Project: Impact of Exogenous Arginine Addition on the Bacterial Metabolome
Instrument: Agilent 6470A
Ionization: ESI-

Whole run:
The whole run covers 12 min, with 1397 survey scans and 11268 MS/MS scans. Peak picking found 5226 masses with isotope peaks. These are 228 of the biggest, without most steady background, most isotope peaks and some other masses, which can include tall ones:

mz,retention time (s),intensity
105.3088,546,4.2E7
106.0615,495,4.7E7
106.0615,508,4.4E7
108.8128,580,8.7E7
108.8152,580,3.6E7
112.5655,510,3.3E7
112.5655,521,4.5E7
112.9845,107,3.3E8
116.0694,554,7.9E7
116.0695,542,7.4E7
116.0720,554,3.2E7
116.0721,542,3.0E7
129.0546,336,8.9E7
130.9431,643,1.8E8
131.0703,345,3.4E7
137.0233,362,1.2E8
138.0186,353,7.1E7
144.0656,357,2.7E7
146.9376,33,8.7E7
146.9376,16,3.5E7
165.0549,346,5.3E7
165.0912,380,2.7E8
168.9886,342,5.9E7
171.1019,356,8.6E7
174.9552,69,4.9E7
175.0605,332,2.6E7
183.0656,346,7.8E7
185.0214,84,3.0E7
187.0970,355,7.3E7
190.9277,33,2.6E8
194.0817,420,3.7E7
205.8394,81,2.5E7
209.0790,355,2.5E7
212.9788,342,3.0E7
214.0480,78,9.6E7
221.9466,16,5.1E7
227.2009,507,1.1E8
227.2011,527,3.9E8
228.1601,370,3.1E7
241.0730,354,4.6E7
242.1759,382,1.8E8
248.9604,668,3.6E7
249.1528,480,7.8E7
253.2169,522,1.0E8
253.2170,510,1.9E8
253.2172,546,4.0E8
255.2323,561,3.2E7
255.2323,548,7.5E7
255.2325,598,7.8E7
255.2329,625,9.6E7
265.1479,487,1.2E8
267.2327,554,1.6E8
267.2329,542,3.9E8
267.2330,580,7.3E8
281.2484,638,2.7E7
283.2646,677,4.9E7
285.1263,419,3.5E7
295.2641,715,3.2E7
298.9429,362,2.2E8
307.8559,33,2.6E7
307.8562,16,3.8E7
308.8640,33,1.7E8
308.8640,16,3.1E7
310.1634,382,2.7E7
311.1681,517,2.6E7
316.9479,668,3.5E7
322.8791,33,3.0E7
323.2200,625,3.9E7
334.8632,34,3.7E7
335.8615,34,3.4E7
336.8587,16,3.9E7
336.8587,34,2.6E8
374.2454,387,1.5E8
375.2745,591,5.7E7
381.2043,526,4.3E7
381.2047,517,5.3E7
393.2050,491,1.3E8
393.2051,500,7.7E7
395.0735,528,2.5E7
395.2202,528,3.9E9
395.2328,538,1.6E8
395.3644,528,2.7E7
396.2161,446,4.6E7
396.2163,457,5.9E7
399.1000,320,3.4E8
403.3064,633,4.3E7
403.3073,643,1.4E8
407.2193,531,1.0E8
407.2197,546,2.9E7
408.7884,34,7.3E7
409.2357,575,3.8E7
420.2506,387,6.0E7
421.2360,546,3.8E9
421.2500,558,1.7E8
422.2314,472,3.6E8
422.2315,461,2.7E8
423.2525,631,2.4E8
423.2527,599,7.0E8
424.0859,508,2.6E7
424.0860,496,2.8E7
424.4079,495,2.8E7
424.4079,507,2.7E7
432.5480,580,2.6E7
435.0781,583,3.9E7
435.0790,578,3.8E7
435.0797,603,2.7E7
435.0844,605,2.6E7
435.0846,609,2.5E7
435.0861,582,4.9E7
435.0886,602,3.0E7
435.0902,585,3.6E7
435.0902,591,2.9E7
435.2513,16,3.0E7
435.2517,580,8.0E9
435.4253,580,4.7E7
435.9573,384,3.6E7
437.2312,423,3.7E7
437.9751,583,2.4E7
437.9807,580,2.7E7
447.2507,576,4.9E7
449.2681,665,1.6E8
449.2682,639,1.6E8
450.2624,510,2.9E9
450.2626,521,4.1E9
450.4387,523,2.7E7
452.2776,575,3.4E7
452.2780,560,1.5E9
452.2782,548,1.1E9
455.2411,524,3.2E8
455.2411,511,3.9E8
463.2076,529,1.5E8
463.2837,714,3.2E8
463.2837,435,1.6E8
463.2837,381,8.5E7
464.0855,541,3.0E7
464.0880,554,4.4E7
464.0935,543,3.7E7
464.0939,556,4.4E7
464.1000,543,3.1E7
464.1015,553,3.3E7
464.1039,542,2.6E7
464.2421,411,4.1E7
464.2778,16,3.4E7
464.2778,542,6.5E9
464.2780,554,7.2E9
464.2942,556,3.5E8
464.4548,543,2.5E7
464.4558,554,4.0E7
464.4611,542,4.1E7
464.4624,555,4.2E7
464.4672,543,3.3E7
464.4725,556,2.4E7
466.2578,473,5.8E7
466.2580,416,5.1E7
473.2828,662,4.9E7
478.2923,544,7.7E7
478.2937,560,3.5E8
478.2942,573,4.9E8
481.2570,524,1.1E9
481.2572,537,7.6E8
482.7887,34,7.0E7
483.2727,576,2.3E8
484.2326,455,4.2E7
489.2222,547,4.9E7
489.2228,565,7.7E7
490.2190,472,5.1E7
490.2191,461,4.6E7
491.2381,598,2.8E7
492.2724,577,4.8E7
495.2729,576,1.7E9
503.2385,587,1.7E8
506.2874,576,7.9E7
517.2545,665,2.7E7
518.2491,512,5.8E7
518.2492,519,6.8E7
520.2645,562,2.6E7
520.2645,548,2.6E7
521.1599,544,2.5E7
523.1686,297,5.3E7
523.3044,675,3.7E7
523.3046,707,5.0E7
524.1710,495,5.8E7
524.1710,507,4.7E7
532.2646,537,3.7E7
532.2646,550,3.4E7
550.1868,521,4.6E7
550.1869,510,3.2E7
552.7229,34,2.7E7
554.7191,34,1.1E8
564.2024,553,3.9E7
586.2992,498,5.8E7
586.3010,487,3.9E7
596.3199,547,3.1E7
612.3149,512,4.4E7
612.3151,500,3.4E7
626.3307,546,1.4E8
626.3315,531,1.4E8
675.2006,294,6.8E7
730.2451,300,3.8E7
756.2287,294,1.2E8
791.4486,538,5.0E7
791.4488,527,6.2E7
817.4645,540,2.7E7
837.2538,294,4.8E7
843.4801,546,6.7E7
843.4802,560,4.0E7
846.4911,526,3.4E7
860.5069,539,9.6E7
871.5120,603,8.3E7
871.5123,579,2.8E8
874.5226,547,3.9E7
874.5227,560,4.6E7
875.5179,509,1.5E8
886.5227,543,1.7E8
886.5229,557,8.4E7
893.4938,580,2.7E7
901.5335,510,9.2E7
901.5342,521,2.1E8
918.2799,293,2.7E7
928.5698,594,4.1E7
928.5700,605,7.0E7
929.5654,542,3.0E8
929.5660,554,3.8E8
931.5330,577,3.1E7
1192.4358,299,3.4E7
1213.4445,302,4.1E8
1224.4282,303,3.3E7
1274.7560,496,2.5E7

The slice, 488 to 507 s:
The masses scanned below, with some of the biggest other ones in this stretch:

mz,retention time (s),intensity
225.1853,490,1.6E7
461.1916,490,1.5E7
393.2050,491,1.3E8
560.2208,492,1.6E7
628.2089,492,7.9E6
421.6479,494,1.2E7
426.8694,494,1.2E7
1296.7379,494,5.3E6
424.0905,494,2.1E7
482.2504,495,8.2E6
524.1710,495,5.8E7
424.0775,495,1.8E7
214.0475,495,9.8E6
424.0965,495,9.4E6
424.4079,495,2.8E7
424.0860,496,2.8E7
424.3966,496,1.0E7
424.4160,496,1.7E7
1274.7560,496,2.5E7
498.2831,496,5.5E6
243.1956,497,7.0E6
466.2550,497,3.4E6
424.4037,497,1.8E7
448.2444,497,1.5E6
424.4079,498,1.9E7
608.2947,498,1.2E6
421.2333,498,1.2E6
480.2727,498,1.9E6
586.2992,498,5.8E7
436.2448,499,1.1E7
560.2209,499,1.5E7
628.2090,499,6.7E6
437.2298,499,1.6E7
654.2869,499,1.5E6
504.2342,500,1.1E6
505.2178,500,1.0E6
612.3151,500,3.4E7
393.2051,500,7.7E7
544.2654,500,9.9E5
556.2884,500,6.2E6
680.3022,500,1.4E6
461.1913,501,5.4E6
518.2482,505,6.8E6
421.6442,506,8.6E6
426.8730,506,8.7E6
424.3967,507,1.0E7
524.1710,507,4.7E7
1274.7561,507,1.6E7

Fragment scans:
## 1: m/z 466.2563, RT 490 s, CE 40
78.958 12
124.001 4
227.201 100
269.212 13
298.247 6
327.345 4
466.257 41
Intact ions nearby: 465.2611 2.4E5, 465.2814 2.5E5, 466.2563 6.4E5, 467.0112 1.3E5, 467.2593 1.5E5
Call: C21H41NO8P-; most likely C21H42NO8P as [M-H]-. No structure assigned. Confidence 0.93. Likely class: Glycerophospholipids.
Fragment ions: 78.958 = O3P-; 227.201 = C14H27O2-; 269.212 = C16H29O3-; 466.257 = C21H41NO8P- precursor

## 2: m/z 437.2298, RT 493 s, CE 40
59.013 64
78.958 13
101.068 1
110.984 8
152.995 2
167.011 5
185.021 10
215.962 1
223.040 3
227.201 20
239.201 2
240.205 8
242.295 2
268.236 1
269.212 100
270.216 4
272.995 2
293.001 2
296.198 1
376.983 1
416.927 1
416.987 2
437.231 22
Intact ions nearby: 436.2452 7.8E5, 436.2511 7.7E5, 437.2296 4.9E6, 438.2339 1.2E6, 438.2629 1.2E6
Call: C20H38O8P-; most likely C20H39O8P as [M-H]-. No structure assigned. Confidence 0.82. Likely class: Glycerophospholipids.
Fragment ions: 59.013 = C2H3O2-; 78.958 = O3P-; 110.984 = CH4O4P-; 167.011 = C4H8O5P-; 185.021 = C4H10O6P-; 227.201 = C14H27O2-; 269.212 = C16H29O3-; 437.231 = C20H38O8P- precursor

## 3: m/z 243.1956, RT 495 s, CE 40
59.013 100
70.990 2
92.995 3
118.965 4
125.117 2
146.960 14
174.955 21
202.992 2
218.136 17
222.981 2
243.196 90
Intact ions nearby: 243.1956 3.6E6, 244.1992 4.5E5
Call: C14H27O3-; most likely C14H28O3 as [M-H]-. No structure assigned. This scan alone may not settle the call. Confidence 0.76.
Fragment ions: 59.013 = C2H3O2-; 243.196 = C14H27O3- precursor
Ranked candidates for C14H28O3 [M-H]-: hydroxytetradecanoate, CCCCCCCCCCCC(O)CC(=O)O (0.33); something else (0.67)

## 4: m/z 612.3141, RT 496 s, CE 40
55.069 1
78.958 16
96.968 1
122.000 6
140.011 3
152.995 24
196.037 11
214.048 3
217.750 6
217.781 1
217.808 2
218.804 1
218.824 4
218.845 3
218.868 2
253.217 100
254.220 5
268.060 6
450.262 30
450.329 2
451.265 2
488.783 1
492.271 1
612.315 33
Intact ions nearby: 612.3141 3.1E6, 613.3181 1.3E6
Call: C27H51NO12P-; most likely C27H52NO12P as [M-H]-. No structure assigned. Confidence 0.98. Likely class: Glycerophospholipids.
Fragment ions: 78.958 = O3P-; 122.000 = C2H5NO3P-; 152.995 = C3H6O5P-; 196.037 = C5H11NO5P-; 253.217 = C16H29O2-; 450.262 = C21H41NO7P-; 612.315 = C27H51NO12P- precursor
Ranked candidates for C27H52NO12P [M-H]-: CCCCCCC=CCCCCCCCC(=O)OCC(O)COP(=O)(O)OCCNCC1(O)OCC(O)C(O)C1O (in silico) (0.18); CCCCCCC=CCCCCCCCC(=O)OC(COC1OC(CO)C(O)C(O)C1O)COP(=O)(O)OCCN (in silico) (0.03); something else (0.79)

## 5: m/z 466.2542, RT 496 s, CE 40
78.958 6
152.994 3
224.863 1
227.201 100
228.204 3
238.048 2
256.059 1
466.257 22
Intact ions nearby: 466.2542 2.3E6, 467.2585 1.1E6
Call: C21H41NO8P-; most likely C21H42NO8P as [M-H]-. No structure assigned. Confidence 0.94. Likely class: Glycerophospholipids.
Fragment ions: 78.958 = O3P-; 227.201 = C14H27O2-; 466.257 = C21H41NO8P- precursor

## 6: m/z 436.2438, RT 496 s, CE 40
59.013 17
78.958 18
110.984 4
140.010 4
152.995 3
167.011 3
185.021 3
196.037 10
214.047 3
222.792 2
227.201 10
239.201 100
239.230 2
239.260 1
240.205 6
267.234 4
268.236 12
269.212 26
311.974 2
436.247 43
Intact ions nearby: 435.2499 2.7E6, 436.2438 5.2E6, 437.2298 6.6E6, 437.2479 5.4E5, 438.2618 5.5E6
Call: Level 3: LPE 15:1 | C20H40NO7P | [M-H]-.
Fragment ions: 59.013 = C2H3O2-; 78.958 = O3P-; 110.984 = CH4O4P-; 196.037 = C5H11NO5P-; 227.201 = C14H27O2-; 239.201 = C15H27O2-; 269.212 = C16H29O3-; 436.247 = C20H39NO7P- precursor

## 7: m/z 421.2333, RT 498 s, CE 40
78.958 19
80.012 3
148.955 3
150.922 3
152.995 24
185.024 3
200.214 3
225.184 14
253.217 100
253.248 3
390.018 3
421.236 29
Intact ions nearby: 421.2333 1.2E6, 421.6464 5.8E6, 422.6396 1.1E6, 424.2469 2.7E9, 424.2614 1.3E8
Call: C20H38O7P-; most likely C20H39O7P as [M-H]-. No structure assigned. Confidence 0.94. Likely class: Glycerophospholipids.
Fragment ions: 78.958 = O3P-; 152.995 = C3H6O5P-; 225.184 = C14H25O2-; 253.217 = C16H29O2-; 421.236 = C20H38O7P- precursor
Ranked candidates for C20H39O7P [M-H]-: CCCCCCC=CCCCCCCCC(=O)OCC(O)COP(=O)(O)OC (in silico) (0.17); CCCCCCC=CCCCCCCCC(=O)OC(CO)COP(=O)(O)OC (in silico) (0.04); something else (0.79)

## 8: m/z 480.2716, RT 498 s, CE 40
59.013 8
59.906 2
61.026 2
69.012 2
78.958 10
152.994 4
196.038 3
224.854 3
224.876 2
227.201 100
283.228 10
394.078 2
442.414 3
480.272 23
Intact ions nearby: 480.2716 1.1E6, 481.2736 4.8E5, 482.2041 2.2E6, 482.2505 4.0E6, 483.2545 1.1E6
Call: C22H43NO8P-; most likely C22H44NO8P as [M-H]-. No structure assigned. Confidence 0.95. Likely class: Glycerophospholipids.
Fragment ions: 59.013 = C2H3O2-; 78.958 = O3P-; 152.994 = C3H6O5P-; 227.201 = C14H27O2-; 283.228 = C17H31O3-; 480.272 = C22H43NO8P- precursor

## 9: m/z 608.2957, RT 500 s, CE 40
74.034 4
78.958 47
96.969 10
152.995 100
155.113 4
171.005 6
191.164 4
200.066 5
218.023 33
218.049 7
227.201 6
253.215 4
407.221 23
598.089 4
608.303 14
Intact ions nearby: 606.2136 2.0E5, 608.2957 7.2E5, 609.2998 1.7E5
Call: Ranked ion formulas (unconfirmed): C31H47NO9P-, score 0.15. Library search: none.

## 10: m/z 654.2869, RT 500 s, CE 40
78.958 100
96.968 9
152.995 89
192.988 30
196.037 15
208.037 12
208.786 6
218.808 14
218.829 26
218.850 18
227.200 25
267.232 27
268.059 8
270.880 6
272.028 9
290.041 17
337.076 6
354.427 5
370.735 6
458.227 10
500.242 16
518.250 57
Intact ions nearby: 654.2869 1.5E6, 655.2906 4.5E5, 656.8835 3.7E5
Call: C26H48F3NO12P-; most likely C24H48NO10P as [M+CF3COO]-. No structure assigned. Confidence 0.77. Likely class: Glycerophospholipids. This ion alone may not settle the call.
Fragment ions: 78.958 = O3P-; 96.968 = H2O4P-; 227.200 = C14H27O2-; 267.232 = C17H31O2-

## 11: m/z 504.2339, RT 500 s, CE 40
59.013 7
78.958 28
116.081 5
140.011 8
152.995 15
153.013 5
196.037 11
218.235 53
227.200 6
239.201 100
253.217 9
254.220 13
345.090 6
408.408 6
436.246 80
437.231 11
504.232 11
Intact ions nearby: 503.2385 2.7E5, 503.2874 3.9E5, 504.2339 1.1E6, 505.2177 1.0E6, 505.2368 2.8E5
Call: Elutes with scan 6, and together they fit one molecule, C20H40NO7P, as [M-H]- there and [M-H+HCOONa]- here. The ion is then C21H40NNaO9P-.
Fragment ions: 59.013 = C2H3O2-; 78.958 = O3P-; 227.200 = C14H27O2-; 239.201 = C15H27O2-; 253.217 = C16H29O2-; 436.246 = C20H39NO7P- (CHNaO2 lost); 437.231 = C20H38O8P- (CH2NNaO lost); 504.232 = C21H40NNaO9P- precursor

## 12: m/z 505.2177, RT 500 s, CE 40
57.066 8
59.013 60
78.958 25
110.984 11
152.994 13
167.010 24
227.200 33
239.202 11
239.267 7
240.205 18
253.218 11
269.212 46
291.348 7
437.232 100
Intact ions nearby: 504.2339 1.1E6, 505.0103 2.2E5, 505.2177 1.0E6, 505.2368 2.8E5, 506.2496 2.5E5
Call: Appears at about the same time as scan 2, and the two masses fit one molecule, C20H39O8P, as [M-H]- there and [M-H+HCOONa]- here. The ion is then C21H39NaO10P-.
Fragment ions: 59.013 = C2H3O2-; 78.958 = O3P-; 227.200 = C14H27O2-; 239.202 = C15H27O2-; 269.212 = C16H29O3-

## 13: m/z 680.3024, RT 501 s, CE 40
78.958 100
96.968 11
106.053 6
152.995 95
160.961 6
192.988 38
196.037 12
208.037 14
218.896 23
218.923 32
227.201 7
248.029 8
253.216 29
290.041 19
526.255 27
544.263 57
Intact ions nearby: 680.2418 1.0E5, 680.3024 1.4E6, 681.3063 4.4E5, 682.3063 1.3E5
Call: Elutes with scan 4, and together they fit one molecule, C27H52NO12P, as [M-H]- there and [M-H+HCOONa]- here. The ion is then C28H52NNaO14P-.
Fragment ions: 78.958 = O3P-; 160.961 = C2H3NaO5P-; 192.988 = C3H7NaO6P-; 227.201 = C14H27O2-; 248.029 = C6H12NNaO6P-; 253.216 = C16H29O2-

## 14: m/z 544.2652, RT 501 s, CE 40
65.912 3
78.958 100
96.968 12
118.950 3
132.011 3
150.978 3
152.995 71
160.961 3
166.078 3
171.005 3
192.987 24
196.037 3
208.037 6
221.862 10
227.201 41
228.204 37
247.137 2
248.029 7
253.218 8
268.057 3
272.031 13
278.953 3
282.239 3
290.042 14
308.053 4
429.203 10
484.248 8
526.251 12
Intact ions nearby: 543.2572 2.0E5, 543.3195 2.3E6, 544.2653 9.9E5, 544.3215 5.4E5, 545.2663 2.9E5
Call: Likely the lipid LPS 18:1 (C24H46NO9P, [M+Na-2H]-). This ion alone may not settle the call. Confidence 0.86.
Fragment ions: 78.958 = O3P-; 96.968 = H2O4P-; 192.987 = C3H7NaO6P-; 227.201 = C14H27O2-; 248.029 = C6H12NNaO6P-; 253.218 = C16H29O2-; 526.251 = C24H42NNaO8P- (H2O lost)

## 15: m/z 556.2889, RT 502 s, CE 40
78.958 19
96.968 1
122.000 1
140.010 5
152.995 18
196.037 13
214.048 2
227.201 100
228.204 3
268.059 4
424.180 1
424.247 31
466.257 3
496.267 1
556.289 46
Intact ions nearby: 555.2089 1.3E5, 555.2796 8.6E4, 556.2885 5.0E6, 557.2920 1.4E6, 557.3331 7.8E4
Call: Tentatively the lipid LPS 16:0 (C22H44NO9P, [M+CH3COO]-). This ion alone may not settle the call. Confidence 0.65.
Fragment ions: 78.958 = O3P-; 140.010 = C2H7NO4P-; 152.995 = C3H6O5P-; 196.037 = C5H11NO5P-; 227.201 = C14H27O2-; 424.247 = C19H39NO7P-; 556.289 = C24H47NO11P- precursor

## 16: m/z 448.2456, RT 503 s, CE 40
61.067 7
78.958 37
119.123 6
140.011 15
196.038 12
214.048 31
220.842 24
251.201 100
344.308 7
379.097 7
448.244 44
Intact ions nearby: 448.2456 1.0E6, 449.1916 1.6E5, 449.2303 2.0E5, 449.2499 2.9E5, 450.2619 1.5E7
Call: Level 3: LPE 16:2 | C21H40NO7P | [M-H]-. Double-bond position and branching are not determined.
Fragment ions: 78.958 = O3P-; 140.011 = C2H7NO4P-; 196.038 = C5H11NO5P-; 251.201 = C16H27O2-; 448.244 = C21H39NO7P- precursor

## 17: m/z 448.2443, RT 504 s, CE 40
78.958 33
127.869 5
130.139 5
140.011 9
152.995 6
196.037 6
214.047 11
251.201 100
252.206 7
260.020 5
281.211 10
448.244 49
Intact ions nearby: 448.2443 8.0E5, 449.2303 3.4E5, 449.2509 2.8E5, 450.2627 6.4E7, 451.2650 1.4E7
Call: Fragments are those of a lysophosphatidylethanolamine. Mass fits LPE 16:2, C21H40NO7P, as [M-H]-.
Fragment ions: 78.958 = O3P-; 140.011 = C2H7NO4P-; 152.995 = C3H6O5P-; 196.037 = C5H11NO5P-; 214.047 = C5H13NO6P-; 251.201 = C16H27O2-; 281.211 = C17H29O3-; 448.244 = C21H39NO7P- precursor

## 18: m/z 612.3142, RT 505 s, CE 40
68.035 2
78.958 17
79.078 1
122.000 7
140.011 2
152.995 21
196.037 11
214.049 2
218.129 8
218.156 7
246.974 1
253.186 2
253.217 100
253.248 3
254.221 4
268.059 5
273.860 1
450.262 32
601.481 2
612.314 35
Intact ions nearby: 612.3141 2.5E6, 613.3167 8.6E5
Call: C27H51NO12P-; most likely C27H52NO12P as [M-H]-. No structure assigned. Confidence 0.98. Likely class: Glycerophospholipids.
Fragment ions: 78.958 = O3P-; 122.000 = C2H5NO3P-; 152.995 = C3H6O5P-; 196.037 = C5H11NO5P-; 253.217 = C16H29O2-; 450.262 = C21H41NO7P-; 612.314 = C27H51NO12P- precursor
Ranked candidates for C27H52NO12P [M-H]-: CCCCCCC=CCCCCCCCC(=O)OCC(O)COP(=O)(O)OCCNCC1(O)OCC(O)C(O)C1O (in silico) (0.18); CCCCCCC=CCCCCCCCC(=O)OC(COC1OC(CO)C(O)C(O)C1O)COP(=O)(O)OCCN (in silico) (0.03); something else (0.79)

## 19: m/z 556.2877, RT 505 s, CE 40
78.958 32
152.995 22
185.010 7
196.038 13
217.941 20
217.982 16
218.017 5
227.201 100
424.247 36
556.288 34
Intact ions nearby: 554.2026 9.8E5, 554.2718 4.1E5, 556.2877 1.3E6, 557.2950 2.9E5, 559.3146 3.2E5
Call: Composition C24H47NO11P-; not identified further. Confidence 0.92. Likely class: Glycerophospholipids. This ion alone may not settle the call.
Fragment ions: 78.958 = O3P-; 152.995 = C3H6O5P-; 185.010 = C7H5O6-; 196.038 = C5H11NO5P-; 227.201 = C14H27O2-; 424.247 = C19H39NO7P-; 556.288 = C24H47NO11P- precursor

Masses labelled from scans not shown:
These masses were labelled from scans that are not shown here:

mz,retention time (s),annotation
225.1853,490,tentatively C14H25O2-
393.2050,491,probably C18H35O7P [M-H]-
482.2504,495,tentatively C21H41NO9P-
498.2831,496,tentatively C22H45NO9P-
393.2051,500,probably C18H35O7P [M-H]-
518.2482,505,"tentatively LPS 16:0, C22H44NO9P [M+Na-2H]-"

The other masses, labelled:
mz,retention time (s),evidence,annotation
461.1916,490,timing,probably [M-H+HCOONa]- of the molecule that gives 393.2050 (C18H35O7P)
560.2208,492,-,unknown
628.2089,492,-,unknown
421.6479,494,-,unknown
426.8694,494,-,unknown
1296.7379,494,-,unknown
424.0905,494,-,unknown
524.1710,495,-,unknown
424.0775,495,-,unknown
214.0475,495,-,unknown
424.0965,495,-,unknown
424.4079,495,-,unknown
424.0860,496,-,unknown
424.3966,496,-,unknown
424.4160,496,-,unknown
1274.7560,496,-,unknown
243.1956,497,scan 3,probably C14H28O3 [M-H]-
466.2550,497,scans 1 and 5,probably C21H42NO8P [M-H]-
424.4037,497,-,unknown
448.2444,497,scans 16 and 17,"LPE 16:2, C21H40NO7P [M-H]-"
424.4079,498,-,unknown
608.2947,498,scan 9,unknown
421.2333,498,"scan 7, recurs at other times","probably C20H39O7P [M-H]- (perhaps background, or a peak's tail)"
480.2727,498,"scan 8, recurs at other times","probably C22H44NO8P [M-H]- (perhaps background, or a peak's tail)"
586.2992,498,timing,probably [M+HCOO]- of the molecule that gives 654.2869 (C24H48NO10P)
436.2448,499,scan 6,"LPE 15:1, C20H40NO7P [M-H]-"
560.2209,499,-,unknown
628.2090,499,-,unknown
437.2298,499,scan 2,probably C20H39O8P [M-H]-
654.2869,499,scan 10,probably C24H48NO10P [M+CF3COO]-
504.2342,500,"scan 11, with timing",probably [M-H+HCOONa]- of the molecule that gives 436.2448 (LPE 15:1)
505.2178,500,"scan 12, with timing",probably [M-H+HCOONa]- of the molecule that gives 437.2298 (C20H39O8P)
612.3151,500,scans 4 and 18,probably C27H52NO12P [M-H]-
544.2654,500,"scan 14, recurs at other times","likely LPS 18:1, C24H46NO9P [M+Na-2H]- (perhaps background, or a peak's tail)"
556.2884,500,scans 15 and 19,"tentatively LPS 16:0, C22H44NO9P [M+CH3COO]-"
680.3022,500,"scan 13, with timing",probably [M-H+HCOONa]- of the molecule that gives 612.3151 (C27H52NO12P)
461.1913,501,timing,probably [M-H+HCOONa]- of the molecule that gives 393.2051 (C18H35O7P)
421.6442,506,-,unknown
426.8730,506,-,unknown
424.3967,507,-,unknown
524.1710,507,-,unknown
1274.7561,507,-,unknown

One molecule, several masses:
- At 491 s, 2 masses probably come from one molecule, C18H35O7P: 393.2050 [M-H]- and 461.1916 [M-H+HCOONa]-.
- At 499 s, 2 masses probably come from one molecule, LPE 15:1 (C20H40NO7P): 436.2448 [M-H]- and 504.2342 [M-H+HCOONa]-.
- At 499 s, 2 masses probably come from one molecule, C20H39O8P: 437.2298 [M-H]- and 505.2178 [M-H+HCOONa]-.
- At 499 s, 2 masses probably come from one molecule, C24H48NO10P: 654.2869 [M+CF3COO]- and 586.2992 [M+HCOO]-.
- At 500 s, 2 masses probably come from one molecule, C27H52NO12P: 612.3151 [M-H]- and 680.3022 [M-H+HCOONa]-.
- At 500 s, 2 masses probably come from one molecule, C18H35O7P: 393.2051 [M-H]- and 461.1913 [M-H+HCOONa]-.